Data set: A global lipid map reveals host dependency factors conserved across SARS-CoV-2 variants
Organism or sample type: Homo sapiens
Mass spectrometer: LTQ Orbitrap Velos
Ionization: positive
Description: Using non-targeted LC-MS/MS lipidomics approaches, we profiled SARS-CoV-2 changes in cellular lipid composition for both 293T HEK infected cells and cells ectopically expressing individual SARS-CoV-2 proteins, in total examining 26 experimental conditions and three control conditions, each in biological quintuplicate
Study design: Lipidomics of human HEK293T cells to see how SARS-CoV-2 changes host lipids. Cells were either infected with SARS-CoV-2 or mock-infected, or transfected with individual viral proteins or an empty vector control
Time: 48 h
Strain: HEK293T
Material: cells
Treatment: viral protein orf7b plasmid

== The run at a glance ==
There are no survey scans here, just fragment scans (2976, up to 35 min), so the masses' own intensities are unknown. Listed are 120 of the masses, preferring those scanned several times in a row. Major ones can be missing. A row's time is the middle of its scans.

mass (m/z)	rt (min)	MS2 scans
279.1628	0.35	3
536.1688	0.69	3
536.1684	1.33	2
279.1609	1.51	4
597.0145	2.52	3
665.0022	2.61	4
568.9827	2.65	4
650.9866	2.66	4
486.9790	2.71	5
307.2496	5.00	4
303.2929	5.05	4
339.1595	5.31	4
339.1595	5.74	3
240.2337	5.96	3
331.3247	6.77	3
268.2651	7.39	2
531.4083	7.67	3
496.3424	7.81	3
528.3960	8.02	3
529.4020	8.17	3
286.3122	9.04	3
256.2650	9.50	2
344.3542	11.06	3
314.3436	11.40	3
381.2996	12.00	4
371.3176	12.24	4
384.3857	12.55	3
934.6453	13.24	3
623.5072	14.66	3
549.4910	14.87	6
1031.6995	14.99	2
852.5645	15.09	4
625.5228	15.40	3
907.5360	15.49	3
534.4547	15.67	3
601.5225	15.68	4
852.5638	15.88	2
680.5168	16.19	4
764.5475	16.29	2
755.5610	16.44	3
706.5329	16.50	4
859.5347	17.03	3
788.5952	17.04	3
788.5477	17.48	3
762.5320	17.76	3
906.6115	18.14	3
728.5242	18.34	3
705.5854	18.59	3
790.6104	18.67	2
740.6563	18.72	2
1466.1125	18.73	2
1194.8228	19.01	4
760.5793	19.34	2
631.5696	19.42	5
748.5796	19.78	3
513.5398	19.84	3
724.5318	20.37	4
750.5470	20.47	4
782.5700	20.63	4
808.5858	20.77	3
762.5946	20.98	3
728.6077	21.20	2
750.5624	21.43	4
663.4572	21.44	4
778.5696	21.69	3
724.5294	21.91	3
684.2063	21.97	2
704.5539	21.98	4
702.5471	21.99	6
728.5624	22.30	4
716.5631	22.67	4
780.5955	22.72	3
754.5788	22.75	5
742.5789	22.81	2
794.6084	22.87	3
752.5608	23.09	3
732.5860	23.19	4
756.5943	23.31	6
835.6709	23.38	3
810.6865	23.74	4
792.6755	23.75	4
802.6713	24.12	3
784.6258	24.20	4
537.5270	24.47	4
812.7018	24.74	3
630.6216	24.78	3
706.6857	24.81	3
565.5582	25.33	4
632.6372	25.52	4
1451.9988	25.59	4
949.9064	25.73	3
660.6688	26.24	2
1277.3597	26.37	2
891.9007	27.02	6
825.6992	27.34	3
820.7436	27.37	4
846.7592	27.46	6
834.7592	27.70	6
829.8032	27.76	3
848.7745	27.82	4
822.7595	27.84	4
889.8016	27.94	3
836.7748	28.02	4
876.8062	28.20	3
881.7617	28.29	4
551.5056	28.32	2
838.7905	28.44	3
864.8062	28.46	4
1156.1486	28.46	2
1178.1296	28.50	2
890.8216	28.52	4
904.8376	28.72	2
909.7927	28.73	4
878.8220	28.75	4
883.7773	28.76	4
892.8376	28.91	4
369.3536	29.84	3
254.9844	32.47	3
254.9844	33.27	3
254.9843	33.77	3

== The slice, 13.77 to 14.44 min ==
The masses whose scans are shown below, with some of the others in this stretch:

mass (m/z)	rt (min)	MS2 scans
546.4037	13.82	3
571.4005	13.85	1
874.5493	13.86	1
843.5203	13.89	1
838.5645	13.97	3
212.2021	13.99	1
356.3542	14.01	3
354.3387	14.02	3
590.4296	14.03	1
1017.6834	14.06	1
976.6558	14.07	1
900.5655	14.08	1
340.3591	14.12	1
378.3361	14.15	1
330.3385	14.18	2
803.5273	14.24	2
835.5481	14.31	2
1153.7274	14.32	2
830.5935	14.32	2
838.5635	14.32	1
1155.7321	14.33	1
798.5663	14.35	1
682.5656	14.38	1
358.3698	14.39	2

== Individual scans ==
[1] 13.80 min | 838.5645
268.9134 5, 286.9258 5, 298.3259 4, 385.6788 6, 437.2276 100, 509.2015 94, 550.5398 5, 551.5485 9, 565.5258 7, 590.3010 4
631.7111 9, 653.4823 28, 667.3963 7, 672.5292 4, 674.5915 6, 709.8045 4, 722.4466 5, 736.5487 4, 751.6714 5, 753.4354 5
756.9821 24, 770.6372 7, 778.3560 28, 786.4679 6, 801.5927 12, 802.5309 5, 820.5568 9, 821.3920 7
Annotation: Best ion formula, uncertain: C46H81NO10P+. A better scan would help confirm this.

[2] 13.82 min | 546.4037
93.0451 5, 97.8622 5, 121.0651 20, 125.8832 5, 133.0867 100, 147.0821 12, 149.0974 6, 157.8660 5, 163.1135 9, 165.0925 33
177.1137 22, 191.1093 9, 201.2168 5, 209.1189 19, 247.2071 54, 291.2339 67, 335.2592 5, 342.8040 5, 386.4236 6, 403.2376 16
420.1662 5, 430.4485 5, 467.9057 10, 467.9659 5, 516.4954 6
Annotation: Fragment formulas: 291.2339 C19H31O2+, 247.2071 C17H27O+, 165.0925 C10H13O2+, 121.0651 C8H9O+. Tentatively CCCCCCCCCc1ccc(OCCOCCOCCOCCOCCOCCOCCO)cc1 or a related isomer (C29H52O8, [M+NH4]+).
Ranked candidates for C29H52O8 [M+NH4]+: 0.21 CCCCCCCCCc1ccc(OCCOCCOCCOCCOCCOCCOCCO)cc1 | 0.17 CCCCCCC(C)(C)c1ccc(OCCOCCOCCOCCOCCOCCOCCO)cc1 | 0.62 other

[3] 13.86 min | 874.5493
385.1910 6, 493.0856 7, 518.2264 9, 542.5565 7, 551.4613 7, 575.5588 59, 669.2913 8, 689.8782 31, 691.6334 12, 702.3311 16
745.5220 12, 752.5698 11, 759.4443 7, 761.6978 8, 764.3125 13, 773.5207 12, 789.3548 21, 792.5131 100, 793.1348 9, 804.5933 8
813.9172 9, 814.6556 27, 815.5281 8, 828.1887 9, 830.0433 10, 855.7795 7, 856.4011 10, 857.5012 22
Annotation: Best ion formula, uncertain: C45H81NO13P+. This ion alone may not settle the call.

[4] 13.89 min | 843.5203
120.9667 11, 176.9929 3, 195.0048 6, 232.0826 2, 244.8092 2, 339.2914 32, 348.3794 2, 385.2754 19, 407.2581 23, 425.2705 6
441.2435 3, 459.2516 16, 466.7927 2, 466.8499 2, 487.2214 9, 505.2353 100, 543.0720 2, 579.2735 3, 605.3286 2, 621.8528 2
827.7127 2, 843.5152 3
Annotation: Peaks explained: 505.2353 C25H39NaO7P+, 385.2754 C25H37O3+, 339.2914 C21H39O3+. Best ion formula, uncertain: C46H77NaO10P+.

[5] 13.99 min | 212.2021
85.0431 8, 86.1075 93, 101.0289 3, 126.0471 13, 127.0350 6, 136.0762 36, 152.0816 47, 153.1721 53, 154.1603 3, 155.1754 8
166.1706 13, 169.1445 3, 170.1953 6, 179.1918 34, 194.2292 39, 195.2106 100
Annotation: Best ion formula, uncertain: C13H26NO+. Some main peaks are unassigned, so the spectrum may be mixed.

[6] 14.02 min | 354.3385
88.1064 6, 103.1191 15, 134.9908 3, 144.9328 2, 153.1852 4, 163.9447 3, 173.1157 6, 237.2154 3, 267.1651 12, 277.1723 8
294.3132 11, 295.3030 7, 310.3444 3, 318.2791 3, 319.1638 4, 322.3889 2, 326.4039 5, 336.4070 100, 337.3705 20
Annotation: Best ion formula, uncertain: C22H44NO2+. Some main peaks are unassigned, so the spectrum may be mixed.

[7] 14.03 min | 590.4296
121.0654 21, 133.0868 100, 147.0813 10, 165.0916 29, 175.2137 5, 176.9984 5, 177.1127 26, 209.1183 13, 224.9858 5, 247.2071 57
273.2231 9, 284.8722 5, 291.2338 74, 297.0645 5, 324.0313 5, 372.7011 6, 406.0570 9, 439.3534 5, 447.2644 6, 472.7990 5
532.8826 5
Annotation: Fragment formulas: 291.2338 C19H31O2+, 247.2071 C17H27O+, 165.0916 C10H13O2+, 121.0654 C8H9O+. Tentatively CCCCCCCCCc1ccc(OCCOCCOCCOCCOCCOCCOCCOCCO)cc1 or a related isomer (C31H56O9, [M+NH4]+).
Ranked candidates for C31H56O9 [M+NH4]+: 0.34 CCCCCCCCCc1ccc(OCCOCCOCCOCCOCCOCCOCCOCCO)cc1 | 0.04 CCC(C)CCC(CC)c1ccc(OCCOCCOCCOCCOCCOCCOCCOCCO)cc1 | 0.04 CCCCCCC(C)(C)c1ccc(OCCOCCOCCOCCOCCOCCOCCOCCO)cc1 | 0.03 CCCCC(CCCC)c1ccc(OCCOCCOCCOCCOCCOCCOCCOCCO)cc1 | 0.55 other

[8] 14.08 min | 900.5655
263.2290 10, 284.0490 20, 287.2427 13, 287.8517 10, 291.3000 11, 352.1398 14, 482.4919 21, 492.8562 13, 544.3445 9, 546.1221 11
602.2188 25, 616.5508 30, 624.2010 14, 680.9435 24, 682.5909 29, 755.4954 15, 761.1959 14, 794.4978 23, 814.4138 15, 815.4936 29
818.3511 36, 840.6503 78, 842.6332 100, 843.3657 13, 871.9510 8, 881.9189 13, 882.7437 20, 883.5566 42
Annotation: Best ion formula, uncertain: C47H83NO13P+. This ion alone may not settle the call.

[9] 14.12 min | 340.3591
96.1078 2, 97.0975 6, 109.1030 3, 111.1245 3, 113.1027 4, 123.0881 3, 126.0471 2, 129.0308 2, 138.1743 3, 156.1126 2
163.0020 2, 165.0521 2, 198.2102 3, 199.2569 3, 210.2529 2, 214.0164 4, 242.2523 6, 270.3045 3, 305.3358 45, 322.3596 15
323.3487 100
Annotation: Best ion formula, uncertain: C22H46NO+. A better scan would help confirm this. Some main peaks are unassigned, so the spectrum may be mixed.

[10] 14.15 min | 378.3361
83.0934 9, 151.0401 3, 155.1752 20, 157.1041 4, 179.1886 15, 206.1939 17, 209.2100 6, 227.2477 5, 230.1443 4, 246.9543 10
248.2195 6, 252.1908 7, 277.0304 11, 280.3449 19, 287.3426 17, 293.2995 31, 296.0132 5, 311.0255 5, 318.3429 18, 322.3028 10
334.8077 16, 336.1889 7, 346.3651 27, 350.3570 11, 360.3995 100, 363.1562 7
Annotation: Ion formula C22H45NNaO2+; adduct and structure open. This ion alone may not settle the call. Some main peaks are unassigned, so the spectrum may be mixed.

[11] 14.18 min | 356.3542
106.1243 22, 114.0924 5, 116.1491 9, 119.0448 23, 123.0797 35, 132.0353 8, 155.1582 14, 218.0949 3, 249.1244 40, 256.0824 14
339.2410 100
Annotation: Best ion formula, uncertain: C22H46NO2+. Some main peaks are unassigned, so the spectrum may be mixed.

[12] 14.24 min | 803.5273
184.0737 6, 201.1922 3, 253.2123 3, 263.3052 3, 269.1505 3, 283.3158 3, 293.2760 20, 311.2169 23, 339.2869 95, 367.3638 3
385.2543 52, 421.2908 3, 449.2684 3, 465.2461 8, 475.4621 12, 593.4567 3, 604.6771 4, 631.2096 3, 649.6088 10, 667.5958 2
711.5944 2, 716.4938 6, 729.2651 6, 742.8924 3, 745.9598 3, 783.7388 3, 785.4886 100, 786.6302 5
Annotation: Best ion formula, uncertain: C46H76O9P+. A better scan would help confirm this.

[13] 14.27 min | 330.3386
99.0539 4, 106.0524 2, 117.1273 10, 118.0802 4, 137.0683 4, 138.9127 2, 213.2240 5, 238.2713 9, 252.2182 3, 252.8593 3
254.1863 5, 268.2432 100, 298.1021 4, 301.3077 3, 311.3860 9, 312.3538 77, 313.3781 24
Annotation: Best ion formula, uncertain: C20H44NO2+. Some main peaks are unassigned, so the spectrum may be mixed.

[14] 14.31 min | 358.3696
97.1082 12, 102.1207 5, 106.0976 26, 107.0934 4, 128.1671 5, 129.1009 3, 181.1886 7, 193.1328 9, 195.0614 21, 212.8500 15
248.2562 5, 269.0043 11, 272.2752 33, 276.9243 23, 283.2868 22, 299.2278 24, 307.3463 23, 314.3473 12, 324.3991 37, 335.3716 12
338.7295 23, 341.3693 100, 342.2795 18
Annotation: Best ion formula, uncertain: C22H48NO2+. Some main peaks are unassigned, so the spectrum may be mixed.

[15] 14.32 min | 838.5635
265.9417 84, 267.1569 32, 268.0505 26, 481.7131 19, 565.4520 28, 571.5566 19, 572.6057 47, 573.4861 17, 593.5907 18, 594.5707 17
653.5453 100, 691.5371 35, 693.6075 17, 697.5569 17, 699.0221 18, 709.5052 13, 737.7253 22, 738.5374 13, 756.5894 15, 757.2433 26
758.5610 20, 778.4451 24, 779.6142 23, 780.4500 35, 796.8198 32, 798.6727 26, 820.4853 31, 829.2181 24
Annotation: Assigned ions: 709.5052 C37H74O10P+, 697.5569 C41H78O6P+, 693.6075 C43H81O6+, 593.5907 C39H77O3+. A weak lead: PS 40:5, C46H80NO10P, [M+H]+.

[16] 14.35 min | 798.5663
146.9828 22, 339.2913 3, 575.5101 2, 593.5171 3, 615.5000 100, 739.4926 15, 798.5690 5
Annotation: Mass differences fit C3H9N to 739.4926. Fragments: 739.4926 C39H73NaO9P+, 146.9828 C2H5NaO4P+. Ion C42H82NNaO9P+, likely [M+Na]+ of C42H82NO9P; structure open.

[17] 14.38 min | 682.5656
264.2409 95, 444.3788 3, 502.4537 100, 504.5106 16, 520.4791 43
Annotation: Ion formula C40H76NO7+; adduct and structure open. A better scan would help confirm this. Some main peaks are unassigned, so the spectrum may be mixed.

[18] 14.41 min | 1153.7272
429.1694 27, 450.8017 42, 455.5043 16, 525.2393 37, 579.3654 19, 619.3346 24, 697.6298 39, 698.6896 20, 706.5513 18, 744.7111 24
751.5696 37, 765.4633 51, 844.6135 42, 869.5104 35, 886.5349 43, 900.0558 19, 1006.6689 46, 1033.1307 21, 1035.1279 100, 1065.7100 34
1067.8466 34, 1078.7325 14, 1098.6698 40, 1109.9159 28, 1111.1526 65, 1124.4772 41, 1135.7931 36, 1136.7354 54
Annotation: Best ion formula, uncertain: C57H105N2O21+. This ion alone may not settle the call.

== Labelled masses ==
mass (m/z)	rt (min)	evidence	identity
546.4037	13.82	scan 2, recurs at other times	tentatively CCCCCCCCCc1ccc(OCCOCCOCCOCCOCCOCCOCCO)cc1 or an isomer, C29H52O8 [M+NH4]+, usually a lab contaminant (perhaps background, or a peak's tail)
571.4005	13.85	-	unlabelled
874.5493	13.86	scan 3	tentatively C45H81NO13P+
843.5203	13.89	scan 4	tentatively C46H77NaO10P+
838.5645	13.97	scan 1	tentatively C46H81NO10P+
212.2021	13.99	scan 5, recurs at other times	tentatively C13H26NO+ (the spectrum may be mixed) (perhaps background, or a peak's tail)
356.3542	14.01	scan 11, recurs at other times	tentatively C22H46NO2+ (the spectrum may be mixed) (perhaps background, or a peak's tail)
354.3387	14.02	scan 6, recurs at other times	tentatively C22H44NO2+ (the spectrum may be mixed) (perhaps background, or a peak's tail)
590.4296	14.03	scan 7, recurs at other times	tentatively CCCCCCCCCc1ccc(OCCOCCOCCOCCOCCOCCOCCOCCO)cc1 or an isomer, C31H56O9 [M+NH4]+, usually a lab contaminant (perhaps background, or a peak's tail)
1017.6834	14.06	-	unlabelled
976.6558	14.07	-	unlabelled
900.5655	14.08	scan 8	tentatively C47H83NO13P+
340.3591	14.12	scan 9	tentatively C22H46NO+ (the spectrum may be mixed)
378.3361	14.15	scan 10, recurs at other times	probably C22H45NNaO2+ (the spectrum may be mixed) (perhaps background, or a peak's tail)
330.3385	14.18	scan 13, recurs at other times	tentatively C20H44NO2+ (the spectrum may be mixed) (perhaps background, or a peak's tail)
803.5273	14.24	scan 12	tentatively C46H76O9P+
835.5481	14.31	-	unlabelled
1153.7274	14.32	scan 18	tentatively C57H105N2O21+
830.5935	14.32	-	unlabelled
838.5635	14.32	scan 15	tentatively PS 40:5, C46H80NO10P [M+H]+
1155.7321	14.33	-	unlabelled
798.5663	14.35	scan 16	probably C42H82NO9P [M+Na]+
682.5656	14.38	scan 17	probably C40H76NO7+ (the spectrum may be mixed)
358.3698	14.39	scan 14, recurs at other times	tentatively C22H48NO2+ (the spectrum may be mixed) (perhaps background, or a peak's tail)